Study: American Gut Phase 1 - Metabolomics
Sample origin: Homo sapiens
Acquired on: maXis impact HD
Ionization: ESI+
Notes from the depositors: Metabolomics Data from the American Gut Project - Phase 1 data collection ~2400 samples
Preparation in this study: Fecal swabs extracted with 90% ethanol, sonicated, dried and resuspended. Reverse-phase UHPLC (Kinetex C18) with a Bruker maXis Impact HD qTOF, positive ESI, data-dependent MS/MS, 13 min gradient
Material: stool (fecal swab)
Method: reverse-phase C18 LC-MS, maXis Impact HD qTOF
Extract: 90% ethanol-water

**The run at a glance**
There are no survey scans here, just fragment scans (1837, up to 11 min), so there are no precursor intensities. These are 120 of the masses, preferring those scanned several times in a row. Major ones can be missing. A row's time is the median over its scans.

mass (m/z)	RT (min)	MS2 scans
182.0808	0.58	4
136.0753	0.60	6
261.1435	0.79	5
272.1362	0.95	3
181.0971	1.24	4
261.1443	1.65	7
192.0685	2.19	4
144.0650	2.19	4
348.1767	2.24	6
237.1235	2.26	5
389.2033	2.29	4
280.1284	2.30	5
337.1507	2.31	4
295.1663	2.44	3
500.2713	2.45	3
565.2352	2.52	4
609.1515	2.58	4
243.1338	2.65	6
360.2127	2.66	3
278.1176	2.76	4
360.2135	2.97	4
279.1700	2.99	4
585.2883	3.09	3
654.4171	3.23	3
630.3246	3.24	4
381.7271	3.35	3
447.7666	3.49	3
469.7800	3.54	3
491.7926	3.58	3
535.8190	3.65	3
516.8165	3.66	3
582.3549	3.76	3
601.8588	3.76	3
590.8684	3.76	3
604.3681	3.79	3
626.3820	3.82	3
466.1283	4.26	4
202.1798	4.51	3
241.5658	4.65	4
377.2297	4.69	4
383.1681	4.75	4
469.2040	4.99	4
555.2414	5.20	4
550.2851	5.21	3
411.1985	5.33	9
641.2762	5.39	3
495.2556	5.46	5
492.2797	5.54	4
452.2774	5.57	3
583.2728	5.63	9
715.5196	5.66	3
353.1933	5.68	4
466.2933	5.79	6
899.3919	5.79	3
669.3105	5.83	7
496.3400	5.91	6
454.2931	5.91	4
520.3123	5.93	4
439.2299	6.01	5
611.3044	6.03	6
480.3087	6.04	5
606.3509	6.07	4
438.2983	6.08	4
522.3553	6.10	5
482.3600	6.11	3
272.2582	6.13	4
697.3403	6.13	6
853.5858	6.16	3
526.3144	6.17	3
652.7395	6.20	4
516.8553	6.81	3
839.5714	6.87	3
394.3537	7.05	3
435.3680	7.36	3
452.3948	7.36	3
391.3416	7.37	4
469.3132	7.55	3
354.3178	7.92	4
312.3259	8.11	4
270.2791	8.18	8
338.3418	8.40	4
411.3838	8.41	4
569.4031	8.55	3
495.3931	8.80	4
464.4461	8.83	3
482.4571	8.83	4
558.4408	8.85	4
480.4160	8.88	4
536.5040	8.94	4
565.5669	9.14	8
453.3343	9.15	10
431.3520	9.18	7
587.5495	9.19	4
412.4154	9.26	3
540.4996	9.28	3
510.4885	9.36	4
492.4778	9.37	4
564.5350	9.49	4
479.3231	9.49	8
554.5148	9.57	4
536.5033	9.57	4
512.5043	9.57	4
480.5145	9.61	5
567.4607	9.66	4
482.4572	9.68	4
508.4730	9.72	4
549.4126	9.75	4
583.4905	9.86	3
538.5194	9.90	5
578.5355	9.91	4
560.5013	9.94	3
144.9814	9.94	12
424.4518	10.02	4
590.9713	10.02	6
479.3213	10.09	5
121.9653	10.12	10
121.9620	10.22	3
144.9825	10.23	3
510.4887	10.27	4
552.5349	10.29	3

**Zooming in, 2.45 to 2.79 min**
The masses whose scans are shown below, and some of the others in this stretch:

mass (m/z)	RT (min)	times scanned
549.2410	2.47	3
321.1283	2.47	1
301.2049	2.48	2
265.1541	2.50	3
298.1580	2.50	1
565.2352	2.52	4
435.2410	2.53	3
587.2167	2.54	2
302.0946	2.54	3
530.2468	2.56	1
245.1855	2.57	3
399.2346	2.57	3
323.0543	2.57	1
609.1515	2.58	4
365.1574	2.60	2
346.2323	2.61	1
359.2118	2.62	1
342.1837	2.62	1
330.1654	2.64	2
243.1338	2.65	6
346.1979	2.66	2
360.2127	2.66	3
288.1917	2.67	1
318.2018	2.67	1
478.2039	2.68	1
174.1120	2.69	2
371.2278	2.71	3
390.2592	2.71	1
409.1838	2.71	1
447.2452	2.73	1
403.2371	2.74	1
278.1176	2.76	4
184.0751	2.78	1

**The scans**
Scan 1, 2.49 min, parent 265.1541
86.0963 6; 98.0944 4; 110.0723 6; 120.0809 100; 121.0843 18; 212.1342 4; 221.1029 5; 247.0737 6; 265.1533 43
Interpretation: [M+H]+ of C14H20N2O3; a weak lead is Phenylalanylvaline, CC(C)C(NC(=O)C(N)Cc1ccccc1)C(=O)O or something close to it.
Peaks: 86.0963 C5H12N+ | 120.0809 C8H10N+ | 265.1533 C14H21N2O3+ (precursor)
Possible structures for C14H20N2O3 [M+H]+ (probability): 0.32 Phenylalanylvaline, CC(C)C(NC(=O)C(N)Cc1ccccc1)C(=O)O | 0.68 other

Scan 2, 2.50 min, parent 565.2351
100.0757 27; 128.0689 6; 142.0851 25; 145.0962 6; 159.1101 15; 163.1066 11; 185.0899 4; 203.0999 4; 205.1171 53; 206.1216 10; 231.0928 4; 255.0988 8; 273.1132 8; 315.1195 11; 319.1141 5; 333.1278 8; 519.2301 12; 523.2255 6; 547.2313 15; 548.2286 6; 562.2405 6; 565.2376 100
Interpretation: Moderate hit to Aerobactin, C(CCCCN(O)C(C)=O)(NC(=O)CC(O)(CC(=O)NC(CCCCN(O)C(C)=O)C(=O)O)C(=O)O)C(=O)O; C22H36N4O13 as [M+H]+. The formula is firmer than the structure.
Peaks: 100.0757 C5H10NO+ | 142.0851 C7H12NO2+ | 145.0962 C6H13N2O2+ | 163.1066 C6H15N2O3+ | 205.1171 C8H17N2O4+ | 255.0988 C14H13N3O2+• | 273.1132 C17H13N4+ | 315.1195 C13H19N2O7+ | 319.1141 C12H19N2O8+ | 333.1278 C13H21N2O8+ | 519.2301 C21H35N4O11+ (loss of CH2O2) | 523.2255 C20H35N4O12+ (loss of C2H2O) | 565.2376 C22H37N4O13+ (precursor)

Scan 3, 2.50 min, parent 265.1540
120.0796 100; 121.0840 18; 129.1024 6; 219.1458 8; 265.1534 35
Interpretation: C14H21N2O3+; most likely C14H20N2O3 as [M+H]+. No structure assigned. A better scan would help confirm this.
Peaks: 120.0796 C8H10N+ | 129.1024 C6H13N2O+ | 265.1534 C14H21N2O3+ (precursor)

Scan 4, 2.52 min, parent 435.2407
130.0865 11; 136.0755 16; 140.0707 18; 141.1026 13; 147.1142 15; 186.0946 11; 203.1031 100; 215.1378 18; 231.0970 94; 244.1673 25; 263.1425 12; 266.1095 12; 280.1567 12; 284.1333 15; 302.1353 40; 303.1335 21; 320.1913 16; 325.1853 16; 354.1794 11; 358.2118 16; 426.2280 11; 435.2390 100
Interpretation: Low-mass fragments fit 141.1026 C7H13N2O+, 140.0707 C7H10NO2+, 136.0755 C8H10NO+, 130.0865 C6H12NO2+. Possible markers: 136.0755 (tyrosine immonium).

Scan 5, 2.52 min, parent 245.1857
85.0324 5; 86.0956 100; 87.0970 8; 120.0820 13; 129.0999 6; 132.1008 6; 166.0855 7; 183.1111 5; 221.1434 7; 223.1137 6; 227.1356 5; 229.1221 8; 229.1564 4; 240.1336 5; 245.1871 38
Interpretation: C12H25N2O3+; most likely C12H24N2O3 as [M+H]+. No structure assigned. A better scan would help confirm this.
Peaks: 86.0956 C5H12N+ | 132.1008 C6H14NO2+ | 183.1111 C9H15N2O2+ | 245.1871 C12H25N2O3+ (precursor)
Possible structures for C12H24N2O3 [M+H]+ (probability): 0.13 N-(6-aminohexanoyl)-6-aminohexanoic acid, NCCCCCC(=O)NCCCCCC(=O)O | 0.12 2-(6-aminohexanoylamino)-3-methylpentanoic acid, CCC(C)C(NC(=O)CCCCCN)C(=O)O | 0.75 other

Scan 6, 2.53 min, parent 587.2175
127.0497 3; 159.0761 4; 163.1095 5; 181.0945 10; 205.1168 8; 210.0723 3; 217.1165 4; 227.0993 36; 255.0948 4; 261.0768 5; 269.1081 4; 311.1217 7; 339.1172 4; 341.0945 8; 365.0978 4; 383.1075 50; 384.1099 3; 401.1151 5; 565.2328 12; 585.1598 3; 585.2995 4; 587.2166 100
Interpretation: Elutes with scan 2, and together they fit one molecule, C22H36N4O13, as [M+H]+ there and [M+Na]+ here. [M+Na]+ of C22H36N4O13; best candidate, uncertain: Aerobactin, CC(=O)N(O)CCCCC(NC(=O)CC(O)(CC(=O)NC(CCCCN(O)C(C)=O)C(=O)O)C(=O)O)C(=O)O. Class: Carboxylic acids and derivatives.
Peaks: 127.0497 C5H7N2O2+ | 159.0761 C6H11N2O3+ | 163.1095 C9H16NaO+ | 181.0945 C7H14N2NaO2+ | 205.1168 C8H17N2O4+ | 255.0948 C9H16N2NaO5+ | 261.0768 C15H9N4O+ | 587.2166 C22H36N4NaO13+ (precursor)
Possible structures for C22H36N4O13 [M+Na]+ (probability): 0.69 Aerobactin, CC(=O)N(O)CCCCC(NC(=O)CC(O)(CC(=O)NC(CCCCN(O)C(C)=O)C(=O)O)C(=O)O)C(=O)O | 0.03 CC(=O)N(O)CCCCC(NC(=O)CC(O)(CC(=O)O)C(=O)NC(CCCCN(O)C(C)=O)C(=O)O)C(=O)O (in silico) | 0.28 other

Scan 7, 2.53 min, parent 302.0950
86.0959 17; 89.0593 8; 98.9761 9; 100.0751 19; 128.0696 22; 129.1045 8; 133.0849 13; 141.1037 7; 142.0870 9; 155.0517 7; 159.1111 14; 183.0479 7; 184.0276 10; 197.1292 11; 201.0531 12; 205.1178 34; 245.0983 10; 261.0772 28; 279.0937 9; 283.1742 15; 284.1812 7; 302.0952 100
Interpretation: Ion formula C15H16N3O2S+; adduct and structure open. A better scan would help confirm this.

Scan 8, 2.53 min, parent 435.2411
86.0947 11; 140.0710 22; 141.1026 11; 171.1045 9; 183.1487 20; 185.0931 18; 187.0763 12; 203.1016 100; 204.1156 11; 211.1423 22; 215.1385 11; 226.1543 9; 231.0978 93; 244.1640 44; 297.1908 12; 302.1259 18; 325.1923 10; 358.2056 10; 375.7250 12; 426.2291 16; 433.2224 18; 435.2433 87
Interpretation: Low-mass fragments fit 141.1026 C7H13N2O+, 140.0710 C7H10NO2+.

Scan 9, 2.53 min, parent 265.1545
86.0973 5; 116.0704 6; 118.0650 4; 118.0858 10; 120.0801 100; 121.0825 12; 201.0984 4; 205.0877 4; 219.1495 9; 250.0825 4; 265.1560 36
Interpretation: [M+H]+ of C14H20N2O3; probably Phenylalanylvaline, CC(C)C(NC(=O)C(N)Cc1ccccc1)C(=O)O or a near isomer. Class: Carboxylic acids and derivatives.
Peaks: 116.0704 C5H10NO2+ | 118.0650 C8H8N+ | 118.0858 C5H12NO2+ | 120.0801 C8H10N+ | 219.1495 C13H19N2O+ (loss of CH2O2) | 265.1560 C14H21N2O3+ (precursor)

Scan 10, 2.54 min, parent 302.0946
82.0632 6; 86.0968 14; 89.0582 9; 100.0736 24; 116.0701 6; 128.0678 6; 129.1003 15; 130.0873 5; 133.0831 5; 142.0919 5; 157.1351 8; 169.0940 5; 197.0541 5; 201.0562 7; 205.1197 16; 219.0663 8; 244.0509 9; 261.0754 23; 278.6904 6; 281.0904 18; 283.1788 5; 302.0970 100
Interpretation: Low-mass fragments fit 116.0701 C5H10NO2+, 86.0968 C5H12N+. Possible markers: 86.0968 (leucine or isoleucine immonium).

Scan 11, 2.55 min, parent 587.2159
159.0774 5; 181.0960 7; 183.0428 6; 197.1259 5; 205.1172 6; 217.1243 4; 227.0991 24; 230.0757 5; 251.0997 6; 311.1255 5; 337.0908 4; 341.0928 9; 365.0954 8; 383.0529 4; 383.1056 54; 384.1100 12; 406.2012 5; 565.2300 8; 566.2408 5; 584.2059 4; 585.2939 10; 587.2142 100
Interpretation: Comes out with scan 2, and the two masses fit one molecule, C22H36N4O13, as [M+H]+ there and [M+Na]+ here. Aerobactin, CC(=O)N(O)CCCCC(NC(=O)CC(O)(CC(=O)NC(CCCCN(O)C(C)=O)C(=O)O)C(=O)O)C(=O)O; C22H36N4O13, [M+Na]+. No standard was run. Class: Carboxylic acids and derivatives.
Peaks: 159.0774 C9H12NaO+ | 181.0960 C9H13N2O2+ | 183.0428 C12H7O2+ | 197.1259 C8H18N2NaO2+ | 205.1172 C8H17N2O4+ (piece *NC(CCCCN(O)C(C)=O)C(=O)O) | 230.0757 C8H12N3O5+ | 251.0997 C10H16N2NaO4+ | 337.0908 C16H17O8+ | 365.0954 C14H18N2NaO8+ | 383.0529 C9H16N2NaO13+ | 587.2142 C22H36N4NaO13+ (precursor)
Possible structures for C22H36N4O13 [M+Na]+ (probability): 1.00 Aerobactin, CC(=O)N(O)CCCCC(NC(=O)CC(O)(CC(=O)NC(CCCCN(O)C(C)=O)C(=O)O)C(=O)O)C(=O)O | 0.00 other

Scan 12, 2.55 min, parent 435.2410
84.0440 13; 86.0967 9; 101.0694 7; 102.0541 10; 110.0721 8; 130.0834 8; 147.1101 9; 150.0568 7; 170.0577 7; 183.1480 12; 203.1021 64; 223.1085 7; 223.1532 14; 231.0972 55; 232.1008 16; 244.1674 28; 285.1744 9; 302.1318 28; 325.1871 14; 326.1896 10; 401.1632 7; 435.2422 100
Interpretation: Low-mass fragments fit 102.0541 C4H8NO2+, 86.0967 C5H12N+, 84.0440 C4H6NO+. Possible markers: 84.0440 (glutamate or glutamine fragment).

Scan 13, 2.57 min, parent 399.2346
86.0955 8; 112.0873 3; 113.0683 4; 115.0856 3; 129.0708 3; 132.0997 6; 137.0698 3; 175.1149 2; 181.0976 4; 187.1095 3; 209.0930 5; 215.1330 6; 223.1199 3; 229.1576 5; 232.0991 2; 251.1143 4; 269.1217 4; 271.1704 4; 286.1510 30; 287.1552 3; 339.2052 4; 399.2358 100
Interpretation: Low-mass fragments fit 115.0856 C5H11N2O+, 86.0955 C5H12N+. Possible markers: 86.0955 (leucine or isoleucine immonium).

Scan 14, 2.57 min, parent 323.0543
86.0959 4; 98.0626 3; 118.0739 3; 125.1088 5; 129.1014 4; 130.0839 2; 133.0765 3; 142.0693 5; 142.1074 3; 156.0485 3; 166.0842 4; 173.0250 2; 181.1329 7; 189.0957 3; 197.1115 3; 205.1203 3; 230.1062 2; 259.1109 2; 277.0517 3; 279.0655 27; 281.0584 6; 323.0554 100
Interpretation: Low-mass fragments fit 86.0959 C5H12N+.

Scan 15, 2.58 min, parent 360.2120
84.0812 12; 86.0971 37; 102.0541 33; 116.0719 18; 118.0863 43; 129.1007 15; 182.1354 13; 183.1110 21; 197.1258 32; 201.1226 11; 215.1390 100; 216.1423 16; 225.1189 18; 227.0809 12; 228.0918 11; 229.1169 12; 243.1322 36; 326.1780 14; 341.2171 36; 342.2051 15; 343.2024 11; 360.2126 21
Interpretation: C16H30N3O6+; most likely C16H29N3O6 as [M+H]+. No structure assigned.
Peaks: 84.0812 C5H10N+ | 86.0971 C5H12N+ | 102.0541 C4H8NO2+ | 118.0863 C5H12NO2+ | 201.1226 C9H17N2O3+ | 215.1390 C10H19N2O3+ | 229.1169 C10H17N2O4+ | 243.1322 C11H19N2O4+ | 360.2126 C16H30N3O6+ (precursor)
Possible structures for C16H29N3O6 [M+H]+ (probability): 0.07 Glu-Leu-Val, CC(C)CC(NC(=O)C(N)CCC(=O)O)C(=O)NC(C(=O)O)C(C)C | 0.06 Glu-Ile-Val, CCC(C)C(NC(=O)C(N)CCC(=O)O)C(=O)NC(C(=O)O)C(C)C | 0.87 other

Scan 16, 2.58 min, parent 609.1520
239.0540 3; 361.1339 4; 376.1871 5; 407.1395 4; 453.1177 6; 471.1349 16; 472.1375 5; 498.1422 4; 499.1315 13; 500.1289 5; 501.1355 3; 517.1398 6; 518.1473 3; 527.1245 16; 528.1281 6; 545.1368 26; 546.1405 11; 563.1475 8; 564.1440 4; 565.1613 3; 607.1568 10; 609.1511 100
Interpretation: Mass differences fit CO2 to 565.1613, CH2O2 to 563.1475, CH2O2 + H2O to 545.1368.

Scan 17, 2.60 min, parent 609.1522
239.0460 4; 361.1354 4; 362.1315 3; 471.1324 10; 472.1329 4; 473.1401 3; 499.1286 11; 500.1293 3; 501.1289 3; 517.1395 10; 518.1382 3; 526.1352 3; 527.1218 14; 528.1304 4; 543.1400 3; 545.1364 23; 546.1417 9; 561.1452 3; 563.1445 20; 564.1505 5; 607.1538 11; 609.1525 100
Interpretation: Mass differences fit CH2O2 to 563.1445, CH4S to 561.1452, CH2O2 + H2O to 545.1364.

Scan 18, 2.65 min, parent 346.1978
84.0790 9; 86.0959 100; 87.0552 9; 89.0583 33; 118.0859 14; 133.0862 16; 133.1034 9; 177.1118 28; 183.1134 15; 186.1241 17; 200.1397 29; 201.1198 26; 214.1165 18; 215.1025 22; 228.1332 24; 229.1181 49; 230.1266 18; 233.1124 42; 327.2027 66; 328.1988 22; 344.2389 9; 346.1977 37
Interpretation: Best ion formula, uncertain: C15H28N3O6+.
Peaks: 86.0959 C5H12N+ | 87.0552 C3H7N2O+ | 118.0859 C5H12NO2+ | 133.0862 C6H13O3+ | 186.1241 C8H16N3O2+ | 215.1025 C9H15N2O4+ | 228.1332 C10H18N3O3+ | 229.1181 C10H17N2O4+ | 233.1124 C9H17N2O5+ | 346.1977 C15H28N3O6+ (precursor)
Possible structures for C15H27N3O6 [M+H]+ (probability): 0.21 Leu-Asp-Val, CC(C)CC(N)C(=O)NC(CC(=O)O)C(=O)NC(C(=O)O)C(C)C | 0.07 Ile-Asp-Val, CCC(C)C(N)C(=O)NC(CC(=O)O)C(=O)NC(C(=O)O)C(C)C | 0.03 Asp-Ile-Val, CCC(C)C(NC(=O)C(N)CC(=O)O)C(=O)NC(C(=O)O)C(C)C | 0.69 other

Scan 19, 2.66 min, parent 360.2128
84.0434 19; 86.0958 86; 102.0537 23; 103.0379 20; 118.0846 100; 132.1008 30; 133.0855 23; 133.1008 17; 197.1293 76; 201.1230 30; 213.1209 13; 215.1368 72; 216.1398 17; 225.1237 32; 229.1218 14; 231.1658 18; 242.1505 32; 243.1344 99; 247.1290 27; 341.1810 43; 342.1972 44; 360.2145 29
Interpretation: Best ion formula, uncertain: C16H30N3O6+.
Peaks: 84.0434 C4H6NO+ | 86.0958 C5H12N+ | 102.0537 C4H8NO2+ | 103.0379 C4H7O3+ | 132.1008 C6H14NO2+ | 133.0855 C6H13O3+ | 133.1008 C10H13+ | 201.1230 C9H17N2O3+ | 225.1237 C11H17N2O3+ | 229.1218 C15H17O2+ | 243.1344 C11H19N2O4+ | 247.1290 C10H19N2O5+ | 360.2145 C16H30N3O6+ (precursor)
Possible structures for C16H29N3O6 [M+H]+ (probability): 0.14 Ile-Glu-Val, CCC(C)C(N)C(=O)NC(CCC(=O)O)C(=O)NC(C(=O)O)C(C)C | 0.09 Leu-Glu-Val, CC(C)CC(N)C(=O)NC(CCC(=O)O)C(=O)NC(C(=O)O)C(C)C | 0.07 CC(=O)NC(CO)C(=O)NC(CC(C)C)C(=O)NC(C(=O)O)C(C)C | 0.06 Glu-Leu-Val, CC(C)CC(NC(=O)C(N)CCC(=O)O)C(=O)NC(C(=O)O)C(C)C | 0.64 other

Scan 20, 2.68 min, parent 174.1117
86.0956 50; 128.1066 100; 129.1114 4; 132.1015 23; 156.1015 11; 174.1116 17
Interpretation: [M+H]+, C8H15NO3, CC(=O)NC(CC(C)C)C(=O)O, N-acetyl-l-leucine [level 2] Ambiguous: N-Acetyl-D-allo-isoleucine (CCC(C)C(NC(C)=O)C(=O)O) fits too.
Peaks: 86.0956 C5H12N+ (loss of C3H4O3) | 128.1066 C7H14NO+ (loss of CH2O2) | 132.1015 C6H14NO2+ (loss of C2H2O) | 156.1015 C8H14NO2+ (loss of H2O) | 174.1116 C8H16NO3+ (precursor)

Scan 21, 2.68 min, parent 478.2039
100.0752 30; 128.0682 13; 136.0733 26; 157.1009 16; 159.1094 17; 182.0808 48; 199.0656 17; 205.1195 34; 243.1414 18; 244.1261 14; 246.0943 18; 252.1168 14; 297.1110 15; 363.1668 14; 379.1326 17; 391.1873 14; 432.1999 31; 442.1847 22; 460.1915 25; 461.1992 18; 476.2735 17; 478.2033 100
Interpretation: Mass differences fit H2O to 460.1915. Low-mass fragments fit 157.1009 C12H13+.

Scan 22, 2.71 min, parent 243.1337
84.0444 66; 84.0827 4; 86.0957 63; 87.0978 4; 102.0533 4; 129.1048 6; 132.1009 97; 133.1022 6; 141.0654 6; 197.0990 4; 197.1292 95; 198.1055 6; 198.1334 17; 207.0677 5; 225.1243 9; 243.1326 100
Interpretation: C11H19N2O4+; most likely C11H18N2O4 as [M+H]+. No structure assigned. Class: Carboxylic acids and derivatives. A better scan would help confirm this.
Peaks: 84.0444 C4H6NO+ | 86.0957 C5H12N+ | 132.1009 C6H14NO2+ | 141.0654 C6H9N2O2+ | 243.1326 C11H19N2O4+ (precursor)
Possible structures for C11H18N2O4 [M+H]+ (probability): 0.34 CC(C)CC1NC(=O)C(CCC(=O)O)NC1=O | 0.06 Pyroglutamylleucine, CC(C)CC(NC(=O)C1CCC(=O)N1)C(=O)O | 0.05 3-(5-butan-2-yl-3,6-dioxopiperazin-2-yl)propanoic acid, CCC(C)C1NC(=O)C(CCC(=O)O)NC1=O | 0.55 other

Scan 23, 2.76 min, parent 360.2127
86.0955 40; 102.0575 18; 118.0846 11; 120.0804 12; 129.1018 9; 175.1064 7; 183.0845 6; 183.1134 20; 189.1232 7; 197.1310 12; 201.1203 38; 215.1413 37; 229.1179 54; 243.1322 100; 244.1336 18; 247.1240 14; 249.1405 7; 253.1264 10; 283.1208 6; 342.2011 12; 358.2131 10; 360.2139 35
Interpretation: C16H30N3O6+; most likely C16H29N3O6 as [M+H]+. No structure assigned.
Peaks: 86.0955 C5H12N+ | 120.0804 C8H10N+ | 129.1018 C6H13N2O+ | 175.1064 C7H15N2O3+ | 189.1232 C8H17N2O3+ | 197.1310 C15H17+ | 229.1179 C10H17N2O4+ | 243.1322 C11H19N2O4+ | 342.2011 C16H28N3O5+ (loss of H2O) | 360.2139 C16H30N3O6+ (precursor)

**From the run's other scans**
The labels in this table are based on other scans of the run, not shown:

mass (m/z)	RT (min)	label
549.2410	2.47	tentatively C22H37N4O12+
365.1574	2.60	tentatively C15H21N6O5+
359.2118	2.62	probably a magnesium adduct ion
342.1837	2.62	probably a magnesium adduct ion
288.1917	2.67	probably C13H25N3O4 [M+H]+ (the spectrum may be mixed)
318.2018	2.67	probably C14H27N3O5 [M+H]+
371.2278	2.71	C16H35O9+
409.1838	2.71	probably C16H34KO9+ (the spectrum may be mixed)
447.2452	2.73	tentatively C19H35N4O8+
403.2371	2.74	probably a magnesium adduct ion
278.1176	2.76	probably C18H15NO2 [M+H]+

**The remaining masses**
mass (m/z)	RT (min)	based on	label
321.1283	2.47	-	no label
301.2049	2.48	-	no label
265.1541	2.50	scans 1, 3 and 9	likely Phenylalanylvaline or an isomer, C14H20N2O3 [M+H]+
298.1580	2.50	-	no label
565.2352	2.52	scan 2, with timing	probably [M+H]+ of the molecule that gives 587.2167 (Aerobactin)
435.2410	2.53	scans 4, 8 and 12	no label
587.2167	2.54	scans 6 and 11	Aerobactin, C22H36N4O13 [M+Na]+
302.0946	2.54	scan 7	probably C15H16N3O2S+
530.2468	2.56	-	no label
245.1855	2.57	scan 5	probably C12H24N2O3 [M+H]+
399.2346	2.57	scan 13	no label
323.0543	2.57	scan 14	no label
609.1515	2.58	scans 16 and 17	no label
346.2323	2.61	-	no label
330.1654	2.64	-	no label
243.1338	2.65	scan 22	probably C11H18N2O4 [M+H]+
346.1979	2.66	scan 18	tentatively C15H28N3O6+
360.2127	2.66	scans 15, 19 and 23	probably C16H29N3O6 [M+H]+
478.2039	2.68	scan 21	no label
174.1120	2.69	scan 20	putatively N-acetyl-l-leucine or an isomer, C8H15NO3 [M+H]+
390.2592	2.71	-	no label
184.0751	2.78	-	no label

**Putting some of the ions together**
- At 2.54 min, 2 masses probably come from one molecule, Aerobactin (C22H36N4O13): 587.2167 [M+Na]+ and 565.2352 [M+H]+.